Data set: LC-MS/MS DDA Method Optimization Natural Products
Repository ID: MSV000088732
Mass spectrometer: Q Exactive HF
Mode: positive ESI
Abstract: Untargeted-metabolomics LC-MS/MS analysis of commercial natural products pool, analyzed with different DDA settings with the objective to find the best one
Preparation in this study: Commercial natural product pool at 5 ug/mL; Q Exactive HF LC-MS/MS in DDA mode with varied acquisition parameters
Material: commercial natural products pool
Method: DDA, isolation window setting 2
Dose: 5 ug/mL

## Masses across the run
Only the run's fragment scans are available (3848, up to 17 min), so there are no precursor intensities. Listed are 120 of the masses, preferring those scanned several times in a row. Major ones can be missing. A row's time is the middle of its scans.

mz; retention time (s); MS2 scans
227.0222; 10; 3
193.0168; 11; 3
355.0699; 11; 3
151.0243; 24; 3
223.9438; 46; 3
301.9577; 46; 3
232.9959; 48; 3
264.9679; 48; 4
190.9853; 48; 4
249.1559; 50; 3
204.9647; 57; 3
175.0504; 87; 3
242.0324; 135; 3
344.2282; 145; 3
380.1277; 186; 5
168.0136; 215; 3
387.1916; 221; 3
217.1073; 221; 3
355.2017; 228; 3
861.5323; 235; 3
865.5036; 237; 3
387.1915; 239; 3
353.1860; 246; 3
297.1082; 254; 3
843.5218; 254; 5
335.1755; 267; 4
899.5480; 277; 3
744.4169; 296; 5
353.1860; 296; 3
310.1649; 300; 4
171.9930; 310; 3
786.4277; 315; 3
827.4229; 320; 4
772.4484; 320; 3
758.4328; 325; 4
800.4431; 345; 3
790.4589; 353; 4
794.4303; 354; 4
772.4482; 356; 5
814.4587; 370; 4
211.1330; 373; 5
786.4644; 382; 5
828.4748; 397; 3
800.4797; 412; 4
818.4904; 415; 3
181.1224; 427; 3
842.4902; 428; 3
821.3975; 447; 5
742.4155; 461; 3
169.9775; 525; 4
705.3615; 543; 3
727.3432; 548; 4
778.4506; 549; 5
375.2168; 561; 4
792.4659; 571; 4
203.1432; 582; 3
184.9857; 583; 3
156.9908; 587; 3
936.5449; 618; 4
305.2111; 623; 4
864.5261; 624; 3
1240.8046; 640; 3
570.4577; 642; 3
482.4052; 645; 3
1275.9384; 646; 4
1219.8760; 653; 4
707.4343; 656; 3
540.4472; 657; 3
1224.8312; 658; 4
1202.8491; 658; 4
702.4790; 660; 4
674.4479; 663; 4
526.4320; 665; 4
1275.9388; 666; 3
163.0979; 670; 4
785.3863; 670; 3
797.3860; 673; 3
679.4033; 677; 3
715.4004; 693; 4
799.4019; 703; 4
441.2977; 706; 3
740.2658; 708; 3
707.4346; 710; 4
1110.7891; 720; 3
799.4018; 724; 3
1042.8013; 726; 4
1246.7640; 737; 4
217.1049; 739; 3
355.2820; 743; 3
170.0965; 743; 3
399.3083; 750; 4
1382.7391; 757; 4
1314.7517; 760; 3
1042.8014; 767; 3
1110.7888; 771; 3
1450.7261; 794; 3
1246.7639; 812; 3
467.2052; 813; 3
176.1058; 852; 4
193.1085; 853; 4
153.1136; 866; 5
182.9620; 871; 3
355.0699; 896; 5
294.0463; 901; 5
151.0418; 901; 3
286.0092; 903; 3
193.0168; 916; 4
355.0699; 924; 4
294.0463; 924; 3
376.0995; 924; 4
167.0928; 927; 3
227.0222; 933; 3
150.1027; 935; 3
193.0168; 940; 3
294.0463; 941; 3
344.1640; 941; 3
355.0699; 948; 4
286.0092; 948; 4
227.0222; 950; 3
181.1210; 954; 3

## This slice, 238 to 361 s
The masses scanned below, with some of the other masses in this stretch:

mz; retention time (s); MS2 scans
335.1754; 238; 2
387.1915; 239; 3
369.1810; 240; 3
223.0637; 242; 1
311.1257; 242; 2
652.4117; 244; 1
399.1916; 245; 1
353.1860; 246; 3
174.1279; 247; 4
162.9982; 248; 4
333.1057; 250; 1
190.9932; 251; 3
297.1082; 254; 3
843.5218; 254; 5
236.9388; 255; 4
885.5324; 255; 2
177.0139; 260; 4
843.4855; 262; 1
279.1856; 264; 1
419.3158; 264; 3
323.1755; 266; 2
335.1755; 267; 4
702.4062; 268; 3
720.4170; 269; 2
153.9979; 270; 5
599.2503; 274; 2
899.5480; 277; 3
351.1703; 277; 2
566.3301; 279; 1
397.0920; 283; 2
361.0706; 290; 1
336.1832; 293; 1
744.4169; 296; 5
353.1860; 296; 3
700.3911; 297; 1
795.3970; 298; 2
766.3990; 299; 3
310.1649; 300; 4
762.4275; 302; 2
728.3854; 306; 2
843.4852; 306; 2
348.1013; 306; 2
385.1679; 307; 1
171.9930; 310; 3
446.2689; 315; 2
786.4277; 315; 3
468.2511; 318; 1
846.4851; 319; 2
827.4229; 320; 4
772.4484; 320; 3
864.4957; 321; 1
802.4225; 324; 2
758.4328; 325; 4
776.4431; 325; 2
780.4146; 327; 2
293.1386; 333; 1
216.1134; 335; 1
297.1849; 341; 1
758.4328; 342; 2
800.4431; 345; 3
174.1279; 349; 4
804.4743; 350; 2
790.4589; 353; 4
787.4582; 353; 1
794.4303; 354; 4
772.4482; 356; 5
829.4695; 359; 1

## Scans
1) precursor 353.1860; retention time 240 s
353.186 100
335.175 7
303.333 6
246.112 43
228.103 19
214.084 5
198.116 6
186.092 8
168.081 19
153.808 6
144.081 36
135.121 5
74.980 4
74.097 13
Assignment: C21H25N2O3+; most likely C21H24N2O3 as [M+H]+. No structure assigned. Confidence 0.88.
Annotated peaks: 353.186 = precursor; 335.175 = C21H23N2O2+; 246.112 = C14H16NO3+; 228.103 = C14H14NO2+; 198.116 = C13H14N2+•; 186.092 = C12H12NO+; 168.081 = C12H10N+; 144.081 = C10H10N+; 74.097 = C4H12N+
Candidates for C21H24N2O3 [M+H]+, with the chance of each: CCC12CC(C(=O)OC)C3=Nc4ccccc4C34CCN(CC3OC31)C42 (0.09); COC(=O)C12COC(C)C3=CCCN(CCc4c1[nH]c1ccccc41)C32 (0.08); CCC12CN3CCc4c([nH]c5ccccc45)C(C(=O)OC)(C1)C3C1OC12 (0.04); not listed (0.79)

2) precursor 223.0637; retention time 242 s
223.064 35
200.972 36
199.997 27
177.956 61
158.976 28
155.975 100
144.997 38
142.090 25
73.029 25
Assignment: Reads as inorganic or metal-containing ion. Confidence 0.80.

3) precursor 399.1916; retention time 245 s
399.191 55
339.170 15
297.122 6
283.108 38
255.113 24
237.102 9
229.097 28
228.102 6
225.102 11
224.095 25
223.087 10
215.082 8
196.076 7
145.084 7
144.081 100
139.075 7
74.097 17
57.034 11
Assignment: C22H27N2O5+; most likely C22H26N2O5 as [M+H]+. No structure assigned. Confidence 0.92. Likely class: Indoles and derivatives.
Annotated peaks: 399.191 = precursor; 339.170 = C20H23N2O3+; 283.108 = C16H15N2O3+; 255.113 = C15H15N2O2+; 237.102 = C15H13N2O+; 229.097 = C13H13N2O2+; 228.102 = C14H14NO2+; 225.102 = C14H13N2O+; 224.095 = C14H12N2O+•; 223.087 = C14H11N2O+; 215.082 = C12H11N2O2+; 196.076 = C13H10NO+; 144.081 = C10H10N+; 139.075 = C8H11O2+; 74.097 = C4H12N+; 57.034 = C3H5O+

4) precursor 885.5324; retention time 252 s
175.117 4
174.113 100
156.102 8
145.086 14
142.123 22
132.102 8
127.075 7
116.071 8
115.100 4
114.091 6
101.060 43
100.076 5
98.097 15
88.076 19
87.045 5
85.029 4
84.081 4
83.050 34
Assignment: C45H77N2O15+; most likely C45H76N2O15 as [M+H]+. No structure assigned. Confidence 0.99.
Annotated peaks: 174.113 = C8H16NO3+; 156.102 = C8H14NO2+; 145.086 = C7H13O3+; 142.123 = C8H16NO+; 132.102 = C6H14NO2+; 127.075 = C7H11O2+; 116.071 = C5H10NO2+; 114.091 = C6H12NO+; 101.060 = C5H9O2+; 100.076 = C5H10NO+; 98.097 = C6H12N+; 88.076 = C4H10NO+; 87.045 = C4H7O2+; 85.029 = C4H5O2+; 84.081 = C5H10N+; 83.050 = C5H7O+
Candidates for C45H76N2O15 [M+H]+, with the chance of each: spiramycin II, COC1C(OC(C)=O)CC(=O)OC(C)CC=CC=CC(OC2CCC(N(C)C)C(C)O2)C(C)CC(CC=O)C1OC1OC(C)C(OC2CC(C)(O)C(O)C(C)O2)C(N(C)C)C1O (0.50); COC1C(O)CC(=O)OC(C)CC=CC=CC(OC2CCC(N(C)C)C(C)O2)C(C)CC(CC=O)C1OC1OC(C)C(OC2CC(C)(O)C(O)C(C)O2)C(N(C)C)C1OC(C)=O (0.08); not listed (0.42)

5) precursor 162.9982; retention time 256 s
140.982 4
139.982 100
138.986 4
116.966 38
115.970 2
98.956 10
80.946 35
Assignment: Reads as inorganic or metal-containing ion. Confidence 0.80.

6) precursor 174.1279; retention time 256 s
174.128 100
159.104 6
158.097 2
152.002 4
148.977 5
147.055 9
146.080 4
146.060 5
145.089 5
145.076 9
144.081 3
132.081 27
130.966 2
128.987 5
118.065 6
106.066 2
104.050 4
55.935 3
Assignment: [M+H]+ of C12H15N; best candidate, uncertain: 2,2,4-Trimethyl-1,2-dihydroquinoline, CC1=CC(C)(C)Nc2ccccc21. Confidence 0.54.
Annotated peaks: 174.128 = precursor; 159.104 = C11H13N+•; 158.097 = C11H12N+; 145.089 = C10H11N+•; 144.081 = C10H10N+; 132.081 = C9H10N+; 118.065 = C8H8N+; 106.066 = C7H8N+; 104.050 = C7H6N+
Candidates for C12H15N [M+H]+, with the chance of each: 2,2,4-Trimethyl-1,2-dihydroquinoline, CC1=CC(C)(C)Nc2ccccc21 (0.54); not listed (0.46)

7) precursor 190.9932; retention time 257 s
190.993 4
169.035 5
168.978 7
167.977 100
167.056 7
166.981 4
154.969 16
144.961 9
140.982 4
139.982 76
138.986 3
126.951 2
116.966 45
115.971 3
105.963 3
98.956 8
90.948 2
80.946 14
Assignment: Reads as inorganic or metal-containing ion. Confidence 0.80.

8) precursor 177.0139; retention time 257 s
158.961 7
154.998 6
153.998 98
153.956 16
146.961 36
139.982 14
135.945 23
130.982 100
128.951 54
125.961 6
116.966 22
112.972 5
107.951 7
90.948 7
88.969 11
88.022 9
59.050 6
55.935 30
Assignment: Reads as inorganic or metal-containing ion. Confidence 0.80.

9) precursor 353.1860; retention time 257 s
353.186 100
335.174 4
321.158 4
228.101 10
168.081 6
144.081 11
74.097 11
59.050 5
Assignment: C21H25N2O3+; most likely C21H24N2O3 as [M+H]+. No structure assigned. Confidence 0.90.
Annotated peaks: 353.186 = precursor; 168.081 = C12H10N+; 144.081 = C10H10N+; 74.097 = C4H12N+; 59.050 = C3H7O+

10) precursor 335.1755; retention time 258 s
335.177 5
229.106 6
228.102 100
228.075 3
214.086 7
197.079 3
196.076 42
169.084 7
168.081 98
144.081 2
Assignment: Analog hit: Lochnericine | CCC12CC(C(=O)OC)=C3Nc4ccccc4C34CCN(CC3OC31)C42 | [M+H]+ | delta -18.0106 | -H2O. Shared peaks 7, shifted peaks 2. That gives C21H23N2O2+. Likely change: water lost: an anhydro form, or an in-source dehydration ion of the same compound.
Annotated peaks: 335.177 = precursor; 228.102 = C14H14NO2+; 214.086 = C13H12NO2+; 196.076 = C13H10NO+; 168.081 = C12H10N+; 144.081 = C10H10N+

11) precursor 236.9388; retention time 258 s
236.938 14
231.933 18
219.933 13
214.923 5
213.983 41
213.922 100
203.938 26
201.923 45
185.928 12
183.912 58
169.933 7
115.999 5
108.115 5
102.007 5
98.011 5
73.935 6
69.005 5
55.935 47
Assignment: Reads as inorganic or metal-containing ion. Confidence 0.80.

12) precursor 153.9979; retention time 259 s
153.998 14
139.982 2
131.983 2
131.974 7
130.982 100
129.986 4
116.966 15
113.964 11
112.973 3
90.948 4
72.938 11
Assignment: Reads as inorganic or metal-containing ion. Confidence 0.80.

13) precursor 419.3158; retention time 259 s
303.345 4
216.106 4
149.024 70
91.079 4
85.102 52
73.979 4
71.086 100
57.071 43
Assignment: C26H43O4+; most likely C26H42O4 as [M+H]+. No structure assigned. Confidence 0.97.
Annotated peaks: 149.024 = C8H5O3+; 85.102 = C6H13+; 71.086 = C5H11+; 57.071 = C4H9+

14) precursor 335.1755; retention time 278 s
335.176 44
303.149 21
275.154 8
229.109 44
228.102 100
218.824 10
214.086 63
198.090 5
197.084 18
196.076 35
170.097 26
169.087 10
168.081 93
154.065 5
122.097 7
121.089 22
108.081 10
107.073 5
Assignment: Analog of Lochnericine (CCC12CC(C(=O)OC)=C3Nc4ccccc4C34CCN(CC3OC31)C42); mass difference -18.0106, -H2O. (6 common, 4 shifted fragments) That gives C21H23N2O2+. The formula is firmer than the structure.
Annotated peaks: 335.176 = precursor; 303.149 = C20H19N2O+; 275.154 = C19H19N2+; 228.102 = C14H14NO2+; 214.086 = C13H12NO2+; 196.076 = C13H10NO+; 170.097 = C12H12N+; 168.081 = C12H10N+; 154.065 = C11H8N+; 108.081 = C7H10N+

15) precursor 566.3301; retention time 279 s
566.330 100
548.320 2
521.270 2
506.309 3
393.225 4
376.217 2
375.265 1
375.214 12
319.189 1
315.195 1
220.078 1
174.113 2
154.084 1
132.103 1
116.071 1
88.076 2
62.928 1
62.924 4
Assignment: C28H49NNaO9+; most likely C28H49NO9 as [M+Na]+. No structure assigned. Confidence 0.98.
Annotated peaks: 566.330 = precursor; 548.320 = C28H47NNaO8+; 506.309 = C26H45NNaO7+; 393.225 = C20H34NaO6+; 375.214 = C20H32NaO5+; 319.189 = C17H28NaO4+; 174.113 = C8H16NO3+; 154.084 = C6H13NNaO2+; 132.103 = C6H14NO2+; 116.071 = C5H10NO2+; 88.076 = C4H10NO+

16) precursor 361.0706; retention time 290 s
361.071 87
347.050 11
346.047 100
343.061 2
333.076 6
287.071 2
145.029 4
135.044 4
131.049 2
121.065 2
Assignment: Composition C21H13O6+; not identified further. Possibly formed in the source. Confidence 0.97.
Annotated peaks: 361.071 = precursor; 333.076 = C20H13O5+; 145.029 = C9H5O2+

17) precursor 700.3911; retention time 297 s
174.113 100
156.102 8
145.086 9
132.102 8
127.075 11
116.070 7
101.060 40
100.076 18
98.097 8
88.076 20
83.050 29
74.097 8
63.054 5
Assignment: Composition C35H58NO13+; not identified further. Confidence 1.00. Likely class: Organooxygen compounds.
Annotated peaks: 174.113 = C8H16NO3+; 156.102 = C8H14NO2+; 145.086 = C7H13O3+; 132.102 = C6H14NO2+; 127.075 = C7H11O2+; 116.070 = C5H10NO2+; 101.060 = C5H9O2+; 100.076 = C5H10NO+; 98.097 = C6H12N+; 88.076 = C4H10NO+; 83.050 = C5H7O+; 74.097 = C4H12N+

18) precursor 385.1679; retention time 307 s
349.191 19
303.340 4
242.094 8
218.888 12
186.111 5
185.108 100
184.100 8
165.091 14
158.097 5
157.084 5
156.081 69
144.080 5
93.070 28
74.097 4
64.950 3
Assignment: Ion formula probably C22H26ClN2O2+. Confidence 0.50.
Annotated peaks: 349.191 = C22H25N2O2+; 242.094 = C12H17ClNO2+; 185.108 = C12H13N2+; 165.091 = C10H13O2+; 158.097 = C11H12N+; 156.081 = C11H10N+; 144.080 = C10H10N+; 93.070 = C7H9+; 74.097 = C4H12N+

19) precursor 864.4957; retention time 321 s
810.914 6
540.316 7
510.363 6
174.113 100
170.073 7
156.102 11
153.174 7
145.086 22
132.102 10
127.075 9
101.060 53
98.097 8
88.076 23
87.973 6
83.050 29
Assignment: C42H74NO17+; most likely C42H73NO17 as [M+H]+. No structure assigned. Confidence 0.96.
Annotated peaks: 174.113 = C8H16NO3+; 156.102 = C8H14NO2+; 145.086 = C7H13O3+; 132.102 = C6H14NO2+; 127.075 = C7H11O2+; 101.060 = C5H9O2+; 98.097 = C6H12N+; 88.076 = C4H10NO+; 83.050 = C5H7O+

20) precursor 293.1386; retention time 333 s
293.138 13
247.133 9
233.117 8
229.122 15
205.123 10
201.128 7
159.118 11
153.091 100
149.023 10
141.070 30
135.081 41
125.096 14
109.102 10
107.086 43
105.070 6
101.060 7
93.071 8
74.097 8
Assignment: C16H21O5+; most likely C16H20O5 as [M+H]+. No structure assigned. Confidence 0.90.
Annotated peaks: 293.138 = precursor; 247.133 = C15H19O3+; 233.117 = C14H17O3+; 229.122 = C15H17O2+; 205.123 = C13H17O2+; 201.128 = C14H17O+; 159.118 = C12H15+; 153.091 = C9H13O2+; 149.023 = C8H5O3+; 141.070 = C11H9+; 135.081 = C9H11O+; 125.096 = C8H13O+; 109.102 = C8H13+; 107.086 = C8H11+; 105.070 = C8H9+; 101.060 = C5H9O2+; 93.071 = C7H9+

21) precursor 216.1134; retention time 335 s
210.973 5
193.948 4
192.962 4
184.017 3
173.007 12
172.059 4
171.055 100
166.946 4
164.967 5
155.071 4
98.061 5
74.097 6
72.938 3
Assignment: Ion formula probably C12H14N3O+. Confidence 0.58.
Annotated peaks: 171.055 = C10H7N2O+; 98.061 = C5H8NO+

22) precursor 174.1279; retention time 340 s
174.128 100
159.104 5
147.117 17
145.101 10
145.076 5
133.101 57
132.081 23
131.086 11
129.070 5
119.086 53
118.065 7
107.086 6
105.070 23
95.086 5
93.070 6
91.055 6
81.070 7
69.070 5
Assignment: Composition C12H16N+; not identified further. Confidence 1.00.
Annotated peaks: 174.128 = precursor; 147.117 = C11H15+; 145.101 = C11H13+; 133.101 = C10H13+; 132.081 = C9H10N+; 131.086 = C10H11+; 129.070 = C10H9+; 119.086 = C9H11+; 118.065 = C8H8N+; 107.086 = C8H11+; 105.070 = C8H9+; 95.086 = C7H11+; 93.070 = C7H9+; 91.055 = C7H7+; 81.070 = C6H9+; 69.070 = C5H9+

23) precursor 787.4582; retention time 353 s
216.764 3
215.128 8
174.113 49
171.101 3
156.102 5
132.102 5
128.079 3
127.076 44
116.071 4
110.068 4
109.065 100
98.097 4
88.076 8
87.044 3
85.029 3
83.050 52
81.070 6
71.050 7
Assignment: Composition C39H67N2O14+; not identified further. Confidence 0.92.
Annotated peaks: 215.128 = C11H19O4+; 174.113 = C8H16NO3+; 156.102 = C8H14NO2+; 132.102 = C6H14NO2+; 127.076 = C7H11O2+; 109.065 = C7H9O+; 98.097 = C6H12N+; 88.076 = C4H10NO+; 83.050 = C5H7O+; 81.070 = C6H9+; 71.050 = C4H7O+

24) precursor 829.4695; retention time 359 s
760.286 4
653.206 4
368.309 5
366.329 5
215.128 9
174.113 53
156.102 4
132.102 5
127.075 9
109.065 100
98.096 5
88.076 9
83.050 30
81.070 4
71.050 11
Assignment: Composition C41H69N2O15+; not identified further. Confidence 0.95.
Annotated peaks: 215.128 = C11H19O4+; 174.113 = C8H16NO3+; 156.102 = C8H14NO2+; 132.102 = C6H14NO2+; 127.075 = C7H11O2+; 109.065 = C7H9O+; 98.096 = C6H12N+; 88.076 = C4H10NO+; 83.050 = C5H7O+; 81.070 = C6H9+; 71.050 = C4H7O+

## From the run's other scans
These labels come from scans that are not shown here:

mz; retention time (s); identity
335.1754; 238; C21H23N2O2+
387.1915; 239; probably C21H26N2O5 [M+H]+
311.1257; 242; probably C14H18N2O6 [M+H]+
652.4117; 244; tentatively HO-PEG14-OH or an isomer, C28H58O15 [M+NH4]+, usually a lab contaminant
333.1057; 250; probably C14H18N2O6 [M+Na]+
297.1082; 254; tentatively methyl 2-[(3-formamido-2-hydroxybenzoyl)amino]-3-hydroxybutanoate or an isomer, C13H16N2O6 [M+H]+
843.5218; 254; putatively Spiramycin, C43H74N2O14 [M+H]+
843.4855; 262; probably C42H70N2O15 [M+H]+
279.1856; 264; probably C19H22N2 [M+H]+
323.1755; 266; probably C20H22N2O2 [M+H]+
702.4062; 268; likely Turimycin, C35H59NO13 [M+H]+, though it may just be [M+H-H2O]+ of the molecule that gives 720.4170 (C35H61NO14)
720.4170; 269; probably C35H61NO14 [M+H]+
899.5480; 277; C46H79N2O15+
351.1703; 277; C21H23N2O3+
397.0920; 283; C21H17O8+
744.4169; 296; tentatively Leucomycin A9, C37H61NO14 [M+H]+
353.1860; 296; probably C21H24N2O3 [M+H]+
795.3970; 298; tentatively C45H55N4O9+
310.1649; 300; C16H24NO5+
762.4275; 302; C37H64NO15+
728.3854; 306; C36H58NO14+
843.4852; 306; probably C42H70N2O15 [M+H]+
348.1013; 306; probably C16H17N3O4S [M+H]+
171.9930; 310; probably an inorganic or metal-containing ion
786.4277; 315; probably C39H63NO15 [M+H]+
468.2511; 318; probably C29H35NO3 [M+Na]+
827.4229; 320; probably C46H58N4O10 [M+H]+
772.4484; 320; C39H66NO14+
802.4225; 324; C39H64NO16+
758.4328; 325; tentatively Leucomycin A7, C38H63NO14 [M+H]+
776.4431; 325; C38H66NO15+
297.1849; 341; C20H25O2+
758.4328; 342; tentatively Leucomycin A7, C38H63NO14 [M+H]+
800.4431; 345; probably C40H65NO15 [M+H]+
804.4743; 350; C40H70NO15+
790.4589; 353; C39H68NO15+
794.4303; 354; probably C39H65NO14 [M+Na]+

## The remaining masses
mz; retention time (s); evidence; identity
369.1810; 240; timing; probably [M+H-H2O]+ of the molecule that gives 387.1915 (C21H26N2O5)
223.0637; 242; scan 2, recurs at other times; probably an inorganic or metal-containing ion (perhaps background, or a peak's tail)
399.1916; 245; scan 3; probably C22H26N2O5 [M+H]+
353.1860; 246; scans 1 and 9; probably C21H24N2O3 [M+H]+
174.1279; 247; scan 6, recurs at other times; tentatively 2,2,4-Trimethyl-1,2-dihydroquinoline, C12H15N [M+H]+, usually a lab contaminant (perhaps background, or a peak's tail)
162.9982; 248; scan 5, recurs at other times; probably an inorganic or metal-containing ion (perhaps background, or a peak's tail)
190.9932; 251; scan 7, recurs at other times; probably an inorganic or metal-containing ion (perhaps background, or a peak's tail)
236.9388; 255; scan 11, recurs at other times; probably an inorganic or metal-containing ion (perhaps background, or a peak's tail)
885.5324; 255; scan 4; probably C45H76N2O15 [M+H]+
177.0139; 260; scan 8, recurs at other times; probably an inorganic or metal-containing ion (perhaps background, or a peak's tail)
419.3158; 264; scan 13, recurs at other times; probably C26H42O4 [M+H]+ (perhaps background, or a peak's tail)
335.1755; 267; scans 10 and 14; C21H23N2O2+
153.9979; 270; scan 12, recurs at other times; probably an inorganic or metal-containing ion (perhaps background, or a peak's tail)
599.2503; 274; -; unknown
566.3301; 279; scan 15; probably C28H49NO9 [M+Na]+
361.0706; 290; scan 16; C21H13O6+
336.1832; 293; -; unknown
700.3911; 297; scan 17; C35H58NO13+
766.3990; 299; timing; probably [M+Na]+ of the molecule that gives 744.4169 (tentatively Leucomycin A9)
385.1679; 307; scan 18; tentatively C22H26ClN2O2+
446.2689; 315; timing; probably [M+H]+ of the molecule that gives 468.2511 (C29H35NO3)
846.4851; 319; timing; probably [M+H-H2O]+ of the molecule that gives 864.4957 (C42H73NO17)
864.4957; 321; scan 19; probably C42H73NO17 [M+H]+
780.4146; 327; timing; probably [M+Na]+ of the molecule that gives 758.4328 (tentatively Leucomycin A7)
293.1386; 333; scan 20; probably C16H20O5 [M+H]+
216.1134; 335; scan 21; tentatively C12H14N3O+
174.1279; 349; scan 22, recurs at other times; C12H16N+ (perhaps background, or a peak's tail)
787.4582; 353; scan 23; C39H67N2O14+
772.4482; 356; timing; probably [M+H]+ of the molecule that gives 794.4303 (C39H65NO14)
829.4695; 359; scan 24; C41H69N2O15+

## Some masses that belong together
- At 239 s, 2 masses probably come from one molecule, C21H26N2O5: 387.1915 [M+H]+ and 369.1810 [M+H-H2O]+.
- At 296 s, 2 masses probably come from one molecule, tentatively Leucomycin A9 (C37H61NO14): 744.4169 [M+H]+ and 766.3990 [M+Na]+.
- At 318 s, 2 masses probably come from one molecule, C29H35NO3: 468.2511 [M+Na]+ and 446.2689 [M+H]+.
- At 321 s, 2 masses probably come from one molecule, C42H73NO17: 864.4957 [M+H]+ and 846.4851 [M+H-H2O]+.
- At 325 s, 2 masses probably come from one molecule, tentatively Leucomycin A7 (C38H63NO14): 758.4328 [M+H]+ and 780.4146 [M+Na]+.
- At 354 s, 2 masses probably come from one molecule, C39H65NO14: 794.4303 [M+Na]+ and 772.4482 [M+H]+.